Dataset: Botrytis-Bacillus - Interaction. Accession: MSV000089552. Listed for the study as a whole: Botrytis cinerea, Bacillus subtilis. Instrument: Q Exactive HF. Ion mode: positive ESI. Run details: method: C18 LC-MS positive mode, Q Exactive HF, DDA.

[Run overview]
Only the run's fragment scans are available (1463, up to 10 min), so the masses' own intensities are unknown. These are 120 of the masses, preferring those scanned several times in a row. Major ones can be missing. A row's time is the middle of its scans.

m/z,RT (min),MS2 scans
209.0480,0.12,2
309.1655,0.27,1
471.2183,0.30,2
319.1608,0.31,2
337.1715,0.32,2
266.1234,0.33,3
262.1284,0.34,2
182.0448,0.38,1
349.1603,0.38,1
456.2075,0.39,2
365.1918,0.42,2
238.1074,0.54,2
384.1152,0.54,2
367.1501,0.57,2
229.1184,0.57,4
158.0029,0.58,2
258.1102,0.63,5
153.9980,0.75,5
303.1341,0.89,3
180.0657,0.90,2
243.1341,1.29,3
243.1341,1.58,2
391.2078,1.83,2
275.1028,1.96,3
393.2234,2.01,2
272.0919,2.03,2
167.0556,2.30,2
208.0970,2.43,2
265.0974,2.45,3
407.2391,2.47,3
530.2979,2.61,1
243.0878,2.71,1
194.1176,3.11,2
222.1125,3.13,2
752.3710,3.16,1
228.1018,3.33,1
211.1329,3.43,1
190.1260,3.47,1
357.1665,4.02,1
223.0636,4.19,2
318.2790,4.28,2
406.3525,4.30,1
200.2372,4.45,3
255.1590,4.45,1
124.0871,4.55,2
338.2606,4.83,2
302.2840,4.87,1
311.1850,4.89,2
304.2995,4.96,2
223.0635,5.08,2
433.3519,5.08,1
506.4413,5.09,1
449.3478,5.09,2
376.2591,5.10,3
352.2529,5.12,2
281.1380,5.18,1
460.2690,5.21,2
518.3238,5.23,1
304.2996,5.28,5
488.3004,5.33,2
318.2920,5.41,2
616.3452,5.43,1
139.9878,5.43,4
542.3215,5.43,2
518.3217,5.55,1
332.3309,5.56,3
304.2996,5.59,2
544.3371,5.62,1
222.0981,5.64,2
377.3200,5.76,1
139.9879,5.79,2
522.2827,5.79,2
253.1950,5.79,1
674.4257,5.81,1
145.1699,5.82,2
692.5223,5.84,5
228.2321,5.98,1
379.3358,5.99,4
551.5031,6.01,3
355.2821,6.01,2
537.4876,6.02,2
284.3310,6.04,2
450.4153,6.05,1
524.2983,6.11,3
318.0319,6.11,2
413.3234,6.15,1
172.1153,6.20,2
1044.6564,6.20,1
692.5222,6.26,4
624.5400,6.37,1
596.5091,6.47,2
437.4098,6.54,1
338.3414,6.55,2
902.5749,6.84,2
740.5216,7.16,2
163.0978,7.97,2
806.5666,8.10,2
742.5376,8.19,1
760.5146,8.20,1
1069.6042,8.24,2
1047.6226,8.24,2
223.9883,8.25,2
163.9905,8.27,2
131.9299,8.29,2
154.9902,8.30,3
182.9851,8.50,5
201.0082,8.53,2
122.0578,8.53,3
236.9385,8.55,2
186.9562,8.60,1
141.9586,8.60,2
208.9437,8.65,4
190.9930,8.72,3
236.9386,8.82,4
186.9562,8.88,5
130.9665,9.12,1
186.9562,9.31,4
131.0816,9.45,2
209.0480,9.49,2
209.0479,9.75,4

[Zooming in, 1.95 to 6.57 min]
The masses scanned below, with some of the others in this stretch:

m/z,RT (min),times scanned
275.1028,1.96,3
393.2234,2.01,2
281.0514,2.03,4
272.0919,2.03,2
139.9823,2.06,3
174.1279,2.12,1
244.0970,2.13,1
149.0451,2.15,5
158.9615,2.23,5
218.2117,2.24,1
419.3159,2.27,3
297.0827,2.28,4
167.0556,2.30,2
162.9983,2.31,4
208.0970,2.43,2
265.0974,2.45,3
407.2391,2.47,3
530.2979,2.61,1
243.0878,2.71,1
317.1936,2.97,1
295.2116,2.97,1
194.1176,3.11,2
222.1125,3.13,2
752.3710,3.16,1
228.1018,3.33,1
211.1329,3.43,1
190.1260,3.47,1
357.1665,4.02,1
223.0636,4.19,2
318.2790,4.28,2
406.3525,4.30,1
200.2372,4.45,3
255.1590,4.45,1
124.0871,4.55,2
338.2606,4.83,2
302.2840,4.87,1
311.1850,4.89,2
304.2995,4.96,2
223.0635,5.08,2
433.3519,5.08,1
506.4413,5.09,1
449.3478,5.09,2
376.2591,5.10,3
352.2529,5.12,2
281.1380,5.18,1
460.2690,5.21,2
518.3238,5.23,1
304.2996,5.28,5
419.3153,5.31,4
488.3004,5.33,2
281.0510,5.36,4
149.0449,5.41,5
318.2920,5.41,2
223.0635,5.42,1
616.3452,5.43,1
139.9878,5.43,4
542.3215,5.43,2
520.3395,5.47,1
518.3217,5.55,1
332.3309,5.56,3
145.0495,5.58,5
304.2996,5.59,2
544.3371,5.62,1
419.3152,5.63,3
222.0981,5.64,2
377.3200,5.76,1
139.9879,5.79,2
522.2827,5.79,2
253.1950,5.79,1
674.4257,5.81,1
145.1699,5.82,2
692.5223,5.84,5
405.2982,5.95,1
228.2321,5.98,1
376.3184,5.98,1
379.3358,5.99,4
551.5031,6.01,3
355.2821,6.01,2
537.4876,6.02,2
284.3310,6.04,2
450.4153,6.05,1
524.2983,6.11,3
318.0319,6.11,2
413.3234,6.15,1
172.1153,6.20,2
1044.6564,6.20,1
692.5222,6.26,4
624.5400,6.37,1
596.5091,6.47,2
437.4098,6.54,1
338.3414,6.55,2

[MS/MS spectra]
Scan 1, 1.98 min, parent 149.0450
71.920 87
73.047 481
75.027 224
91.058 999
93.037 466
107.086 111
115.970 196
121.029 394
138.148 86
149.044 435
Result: No annotation.

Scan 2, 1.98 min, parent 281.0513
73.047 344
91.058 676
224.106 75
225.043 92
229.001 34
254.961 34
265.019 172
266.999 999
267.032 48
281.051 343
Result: Likely siloxane background ion.

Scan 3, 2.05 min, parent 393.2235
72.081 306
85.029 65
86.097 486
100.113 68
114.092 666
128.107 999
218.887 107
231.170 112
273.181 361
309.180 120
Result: C17H33N2O8+; most likely C17H32N2O8 as [M+H]+. No structure assigned.
Peaks: 72.081 C4H10N+ | 85.029 C4H5O2+ | 86.097 C5H12N+ | 100.113 C6H14N+ | 114.092 C6H12NO+ | 128.107 C7H14NO+ | 231.170 C11H23N2O3+ | 273.181 C13H25N2O4+

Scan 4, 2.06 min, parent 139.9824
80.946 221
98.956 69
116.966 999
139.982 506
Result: Likely inorganic or metal-containing ion.

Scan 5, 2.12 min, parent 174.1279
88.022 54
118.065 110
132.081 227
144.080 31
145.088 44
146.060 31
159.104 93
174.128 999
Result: Tentatively 2,2,4-Trimethyl-1,2-dihydroquinoline, CC1=CC(C)(C)Nc2ccccc21 (C12H15N, [M+H]+).
Ranked candidates for C12H15N [M+H]+: 2,2,4-Trimethyl-1,2-dihydroquinoline, CC1=CC(C)(C)Nc2ccccc21 0.64 | not listed 0.36
Peaks: 118.065 C8H8N+ (C4H8 lost) | 132.081 C9H10N+ (C3H6 lost) | 145.088 C10H11N+• | 159.104 C11H13N+• | 174.128 precursor

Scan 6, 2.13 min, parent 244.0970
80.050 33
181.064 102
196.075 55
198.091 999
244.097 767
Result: C14H14NO3+; most likely C14H13NO3 as [M+H]+. No structure assigned.
Peaks: 181.064 C13H9O+ (CH5NO2 lost) | 196.075 C13H10NO+ (CH4O2 lost) | 198.091 C13H12NO+ (CH2O2 lost) | 244.097 precursor

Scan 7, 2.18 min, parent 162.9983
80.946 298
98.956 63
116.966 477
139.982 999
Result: Likely inorganic or metal-containing ion.

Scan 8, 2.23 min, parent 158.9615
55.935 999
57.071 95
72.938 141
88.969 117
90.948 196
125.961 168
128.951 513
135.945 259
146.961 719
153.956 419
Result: Likely salt cluster ion.

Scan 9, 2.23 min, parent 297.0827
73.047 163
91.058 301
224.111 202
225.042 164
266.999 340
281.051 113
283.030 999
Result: Reads as iron adduct ion (FeC10H25O4S+).

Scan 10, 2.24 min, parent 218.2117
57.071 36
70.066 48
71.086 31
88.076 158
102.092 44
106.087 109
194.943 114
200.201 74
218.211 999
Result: Tentatively 2-[2-hydroxyethyl(octyl)amino]ethanol, CCCCCCCCN(CCO)CCO (C12H27NO2, [M+H]+).
Ranked candidates: 2-[2-hydroxyethyl(octyl)amino]ethanol, CCCCCCCCN(CCO)CCO as [M+H]+ 0.58 | Dodecanoic acid, CCCCCCCCCCCC(=O)O as [M+NH4]+ 0.07 | not listed 0.35
Peaks: 57.071 C4H9+ | 70.066 C4H8N+ | 71.086 C5H11+ | 88.076 C4H10NO+ | 102.092 C5H12NO+ | 106.087 C4H12NO2+ | 200.201 C12H26NO+ (H2O lost) | 218.211 precursor

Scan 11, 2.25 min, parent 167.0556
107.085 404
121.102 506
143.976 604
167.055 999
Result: Likely inorganic or metal-containing ion. This scan alone may not settle the call.

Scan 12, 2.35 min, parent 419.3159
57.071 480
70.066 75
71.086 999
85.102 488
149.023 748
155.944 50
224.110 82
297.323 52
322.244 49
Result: C26H43O4+; most likely C26H42O4 as [M+H]+. No structure assigned.
Peaks: 57.071 C4H9+ | 71.086 C5H11+ | 85.102 C6H13+ | 149.023 C8H5O3+

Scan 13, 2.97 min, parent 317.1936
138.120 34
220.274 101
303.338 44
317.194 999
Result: Composition C14H30NaO6+; not identified further. This ion alone may not settle the call.

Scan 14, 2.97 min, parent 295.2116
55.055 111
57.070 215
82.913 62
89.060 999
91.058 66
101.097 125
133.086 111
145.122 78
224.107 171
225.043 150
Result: Tentatively 2-[2-[2-[2-(2-butoxyethoxy)ethoxy]ethoxy]ethoxy]ethanol, CCCCOCCOCCOCCOCCOCCO (C14H30O6, [M+H]+). Likely class: Organooxygen compounds.
Ranked candidates for C14H30O6 [M+H]+: 2-[2-[2-[2-(2-butoxyethoxy)ethoxy]ethoxy]ethoxy]ethanol, CCCCOCCOCCOCCOCCOCCO 0.66 | not listed 0.34
Peaks: 55.055 C4H7+ | 57.070 C4H9+ | 89.060 C4H9O2+ | 101.097 C6H13O+ | 133.086 C6H13O3+ | 145.122 C8H17O2+

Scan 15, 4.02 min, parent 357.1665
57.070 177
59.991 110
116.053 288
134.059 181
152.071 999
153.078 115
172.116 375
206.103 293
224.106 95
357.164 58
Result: Formula candidates: C17H29N2O2S2+, score 0.12. Fragments with one fitting formula: 153.078 C6H9N4O+, 152.071 C8H10NO2+, 57.070 C4H9+.

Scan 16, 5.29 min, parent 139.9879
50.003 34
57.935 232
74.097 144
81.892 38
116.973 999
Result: Likely inorganic or metal-containing ion.

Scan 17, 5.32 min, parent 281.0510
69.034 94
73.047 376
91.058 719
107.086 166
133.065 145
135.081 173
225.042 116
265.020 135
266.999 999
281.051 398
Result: Likely siloxane background ion.

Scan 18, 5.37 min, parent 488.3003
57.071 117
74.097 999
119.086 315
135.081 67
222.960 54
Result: Best ion formula, uncertain: C28H42NO6+. This scan alone may not settle the call.
Peaks: 57.071 C4H9+ | 74.097 C4H12N+ | 119.086 C9H11+ | 135.081 C9H11O+

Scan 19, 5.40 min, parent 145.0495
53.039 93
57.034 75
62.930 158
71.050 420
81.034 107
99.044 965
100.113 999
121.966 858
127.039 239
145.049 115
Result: Composition C6H9O4+; not identified further. Possibly formed in the source. Some main peaks are unassigned, so the spectrum may be mixed.

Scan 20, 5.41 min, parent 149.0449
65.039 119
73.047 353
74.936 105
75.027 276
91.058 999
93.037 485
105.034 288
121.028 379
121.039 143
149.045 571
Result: Fragments with one fitting formula: 121.039 C6H5N2O+.

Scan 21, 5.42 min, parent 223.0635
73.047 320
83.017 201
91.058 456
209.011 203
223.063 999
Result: Likely metal adduct ion. This scan alone may not settle the call.

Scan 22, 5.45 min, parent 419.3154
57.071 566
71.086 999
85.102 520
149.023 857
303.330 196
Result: C26H43O4+; most likely C26H42O4 as [M+H]+. No structure assigned.
Peaks: 57.071 C4H9+ | 71.086 C5H11+ | 85.102 C6H13+ | 149.023 C8H5O3+

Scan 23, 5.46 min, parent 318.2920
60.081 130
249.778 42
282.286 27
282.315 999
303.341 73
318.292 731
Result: Best ion formula, uncertain: C19H41ClN+.
Ranked candidates for C19H41ClN [M]+: 1-chlorohexadecyl(trimethyl)azanium, CCCCCCCCCCCCCCCC(Cl)[N+](C)(C)C 0.09 | 16-chlorohexadecyl(trimethyl)azanium, C[N+](C)(C)CCCCCCCCCCCCCCCCCl 0.05 | CCCCCCCCCCCCCCC(Cl)C[N+](C)(C)C (in silico) 0.03 | not listed 0.83
Peaks: 60.081 C3H10N+ | 282.315 C19H40N+ (HCl lost) | 318.292 precursor

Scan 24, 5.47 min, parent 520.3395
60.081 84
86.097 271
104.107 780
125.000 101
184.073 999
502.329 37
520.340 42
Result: lysophosphatidylcholine; LPC 18:2; C26H50NO7P; [M+H]+.
Peaks: 60.081 C3H10N+ | 86.097 C5H12N+ | 104.107 C5H14NO+ | 125.000 C2H6O4P+ | 184.073 C5H15NO4P+ | 520.340 precursor

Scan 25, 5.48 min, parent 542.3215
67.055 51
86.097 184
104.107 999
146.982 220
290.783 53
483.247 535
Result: Elutes with scan 24, and the two masses fit one molecule, C26H50NO7P, as [M+H]+ there and [M+Na]+ here. So this ion is probably C26H50NNaO7P+.
Peaks: 67.055 C5H7+ | 86.097 C5H12N+ | 104.107 C5H14NO+ | 146.982 C2H5NaO4P+

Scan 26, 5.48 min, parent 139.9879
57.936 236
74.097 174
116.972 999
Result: Likely inorganic or metal-containing ion. This scan alone may not settle the call.

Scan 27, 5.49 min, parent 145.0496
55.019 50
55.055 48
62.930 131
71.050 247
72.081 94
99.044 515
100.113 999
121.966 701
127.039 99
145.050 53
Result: Composition C6H9O4+; not identified further. Possibly formed in the source. Some main peaks are unassigned, so the spectrum may be mixed.

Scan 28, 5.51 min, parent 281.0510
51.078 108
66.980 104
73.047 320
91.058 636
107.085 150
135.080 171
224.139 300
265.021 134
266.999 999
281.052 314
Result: Likely siloxane background ion.

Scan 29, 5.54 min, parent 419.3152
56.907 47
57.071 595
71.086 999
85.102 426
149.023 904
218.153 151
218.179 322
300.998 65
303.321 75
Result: C26H43O4+; most likely C26H42O4 as [M+H]+. No structure assigned.
Peaks: 57.071 C4H9+ | 71.086 C5H11+ | 85.102 C6H13+ | 149.023 C8H5O3+

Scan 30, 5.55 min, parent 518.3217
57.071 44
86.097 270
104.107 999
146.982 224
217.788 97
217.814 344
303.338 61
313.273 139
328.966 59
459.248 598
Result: Likely the lipid LPC 16:0 (C24H50NO7P, [M+Na]+).
Peaks: 57.071 C4H9+ | 86.097 C5H12N+ | 104.107 C5H14NO+ | 146.982 C2H5NaO4P+ | 459.248 C21H41NaO7P+ (C3H9N lost)

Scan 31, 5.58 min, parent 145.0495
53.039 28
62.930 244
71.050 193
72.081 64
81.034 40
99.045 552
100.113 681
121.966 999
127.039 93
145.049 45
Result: Composition C6H9O4+; not identified further. Possibly formed in the source. Some main peaks are unassigned, so the spectrum may be mixed.

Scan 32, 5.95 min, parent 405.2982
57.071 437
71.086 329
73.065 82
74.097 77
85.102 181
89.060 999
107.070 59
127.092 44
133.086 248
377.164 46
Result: Best ion formula, uncertain: C23H42NaO4+. This ion alone may not settle the call.
Peaks: 57.071 C4H9+ | 71.086 C5H11+ | 73.065 C4H9O+ | 85.102 C6H13+ | 107.070 C4H11O3+

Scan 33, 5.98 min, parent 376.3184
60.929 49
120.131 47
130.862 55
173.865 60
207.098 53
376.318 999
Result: Composition C22H43NNaO2+; not identified further. This ion alone may not settle the call.

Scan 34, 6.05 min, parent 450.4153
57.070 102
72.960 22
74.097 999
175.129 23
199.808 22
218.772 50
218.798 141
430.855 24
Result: Fragments with one fitting formula: 74.097 C4H12N+, 57.070 C4H9+.

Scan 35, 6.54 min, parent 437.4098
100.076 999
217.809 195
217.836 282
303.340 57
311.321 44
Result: Formula candidates: C27H53N2O2+, score 0.21. Fragments with one fitting formula: 100.076 C5H10NO+.

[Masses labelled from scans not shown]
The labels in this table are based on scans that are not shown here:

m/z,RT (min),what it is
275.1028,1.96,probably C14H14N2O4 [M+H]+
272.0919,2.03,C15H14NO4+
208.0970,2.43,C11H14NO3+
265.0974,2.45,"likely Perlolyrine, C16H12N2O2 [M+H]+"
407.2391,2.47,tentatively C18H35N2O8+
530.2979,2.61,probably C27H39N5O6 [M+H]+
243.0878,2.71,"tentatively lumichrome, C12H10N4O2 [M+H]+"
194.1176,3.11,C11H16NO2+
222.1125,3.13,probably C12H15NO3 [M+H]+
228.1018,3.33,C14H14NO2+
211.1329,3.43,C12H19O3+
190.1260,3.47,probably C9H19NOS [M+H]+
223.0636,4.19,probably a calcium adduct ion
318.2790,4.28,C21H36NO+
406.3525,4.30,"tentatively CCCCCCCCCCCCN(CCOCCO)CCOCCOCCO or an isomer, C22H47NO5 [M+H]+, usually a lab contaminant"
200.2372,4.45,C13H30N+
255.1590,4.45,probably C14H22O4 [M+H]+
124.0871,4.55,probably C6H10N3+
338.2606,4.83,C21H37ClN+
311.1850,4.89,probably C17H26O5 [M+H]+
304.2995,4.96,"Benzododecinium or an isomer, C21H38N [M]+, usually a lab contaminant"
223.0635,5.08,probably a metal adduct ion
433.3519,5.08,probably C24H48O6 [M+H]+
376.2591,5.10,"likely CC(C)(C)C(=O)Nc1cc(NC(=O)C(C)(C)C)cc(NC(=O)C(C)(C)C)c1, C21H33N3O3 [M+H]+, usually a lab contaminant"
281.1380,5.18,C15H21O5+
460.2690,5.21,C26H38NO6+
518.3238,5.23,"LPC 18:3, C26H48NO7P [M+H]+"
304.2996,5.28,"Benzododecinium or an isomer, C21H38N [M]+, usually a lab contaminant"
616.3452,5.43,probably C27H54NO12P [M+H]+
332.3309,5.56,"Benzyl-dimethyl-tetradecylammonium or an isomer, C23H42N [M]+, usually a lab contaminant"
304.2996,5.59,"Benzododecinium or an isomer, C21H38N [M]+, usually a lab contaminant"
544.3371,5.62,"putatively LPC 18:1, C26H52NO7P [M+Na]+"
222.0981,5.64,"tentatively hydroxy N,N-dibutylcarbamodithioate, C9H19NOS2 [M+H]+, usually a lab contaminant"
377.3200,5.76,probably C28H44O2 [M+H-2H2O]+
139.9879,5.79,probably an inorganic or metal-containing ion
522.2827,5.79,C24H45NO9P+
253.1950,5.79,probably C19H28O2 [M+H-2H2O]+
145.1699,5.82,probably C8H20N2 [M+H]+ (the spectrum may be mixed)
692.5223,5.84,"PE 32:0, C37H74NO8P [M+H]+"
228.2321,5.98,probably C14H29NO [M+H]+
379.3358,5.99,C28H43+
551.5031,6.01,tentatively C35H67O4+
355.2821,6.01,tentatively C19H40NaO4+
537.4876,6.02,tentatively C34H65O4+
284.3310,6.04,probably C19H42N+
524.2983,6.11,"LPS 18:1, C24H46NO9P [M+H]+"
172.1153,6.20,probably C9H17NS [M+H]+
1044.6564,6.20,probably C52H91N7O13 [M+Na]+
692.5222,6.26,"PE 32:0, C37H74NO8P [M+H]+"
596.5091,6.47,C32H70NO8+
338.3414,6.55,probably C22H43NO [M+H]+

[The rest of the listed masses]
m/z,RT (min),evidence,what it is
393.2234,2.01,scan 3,probably C17H32N2O8 [M+H]+
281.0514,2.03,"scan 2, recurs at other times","probably a siloxane background ion (perhaps background, or a peak's tail)"
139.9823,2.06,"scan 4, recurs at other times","probably an inorganic or metal-containing ion (perhaps background, or a peak's tail)"
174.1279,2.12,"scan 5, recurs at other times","tentatively 2,2,4-Trimethyl-1,2-dihydroquinoline, C12H15N [M+H]+, usually a lab contaminant (perhaps background, or a peak's tail)"
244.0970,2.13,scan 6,probably C14H13NO3 [M+H]+
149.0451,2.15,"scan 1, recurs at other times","unlabelled (perhaps background, or a peak's tail)"
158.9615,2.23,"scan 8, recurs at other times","probably a salt cluster ion (perhaps background, or a peak's tail)"
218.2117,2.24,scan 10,"tentatively 2-[2-hydroxyethyl(octyl)amino]ethanol, C12H27NO2 [M+H]+, usually a lab contaminant"
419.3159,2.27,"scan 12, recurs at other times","probably C26H42O4 [M+H]+ (perhaps background, or a peak's tail)"
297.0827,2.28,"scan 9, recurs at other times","probably an iron adduct ion (perhaps background, or a peak's tail)"
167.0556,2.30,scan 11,probably an inorganic or metal-containing ion
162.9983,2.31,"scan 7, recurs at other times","probably an inorganic or metal-containing ion (perhaps background, or a peak's tail)"
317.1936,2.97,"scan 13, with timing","probably [M+Na]+ of the molecule that gives 295.2116 (C14H30O6), usually a lab contaminant"
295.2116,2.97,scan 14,"tentatively 2-[2-[2-[2-(2-butoxyethoxy)ethoxy]ethoxy]ethoxy]ethanol, C14H30O6 [M+H]+, usually a lab contaminant"
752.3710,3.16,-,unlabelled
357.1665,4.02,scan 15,unlabelled
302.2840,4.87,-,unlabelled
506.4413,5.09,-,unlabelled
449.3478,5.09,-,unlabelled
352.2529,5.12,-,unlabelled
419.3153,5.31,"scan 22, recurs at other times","probably C26H42O4 [M+H]+ (perhaps background, or a peak's tail)"
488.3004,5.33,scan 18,tentatively C28H42NO6+
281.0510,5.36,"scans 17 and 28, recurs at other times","probably a siloxane background ion (perhaps background, or a peak's tail)"
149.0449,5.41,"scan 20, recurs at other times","unlabelled (perhaps background, or a peak's tail)"
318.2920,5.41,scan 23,tentatively C19H41ClN+
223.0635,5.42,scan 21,probably a metal adduct ion
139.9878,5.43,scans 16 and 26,probably an inorganic or metal-containing ion
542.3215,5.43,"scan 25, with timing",probably [M+Na]+ of the molecule that gives 520.3395 (LPC 18:2)
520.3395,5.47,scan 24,"LPC 18:2, C26H50NO7P [M+H]+"
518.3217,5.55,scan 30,"likely LPC 16:0, C24H50NO7P [M+Na]+"
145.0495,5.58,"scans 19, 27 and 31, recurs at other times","probably C6H9O4+ (the spectrum may be mixed) (perhaps background, or a peak's tail)"
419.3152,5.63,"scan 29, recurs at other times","probably C26H42O4 [M+H]+ (perhaps background, or a peak's tail)"
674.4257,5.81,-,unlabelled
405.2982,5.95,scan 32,tentatively C23H42NaO4+
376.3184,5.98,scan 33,probably C22H43NNaO2+
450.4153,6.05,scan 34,unlabelled
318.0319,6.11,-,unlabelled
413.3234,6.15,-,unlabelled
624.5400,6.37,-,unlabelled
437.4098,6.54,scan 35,unlabelled

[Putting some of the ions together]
- At 2.97 min, 2 masses probably come from one molecule, tentatively 2-[2-[2-[2-(2-butoxyethoxy)ethoxy]ethoxy]ethoxy]ethanol (C14H30O6), usually a lab contaminant: 295.2116 [M+H]+ and 317.1936 [M+Na]+.
- At 5.47 min, 2 masses probably come from one molecule, LPC 18:2 (C26H50NO7P): 520.3395 [M+H]+ and 542.3215 [M+Na]+.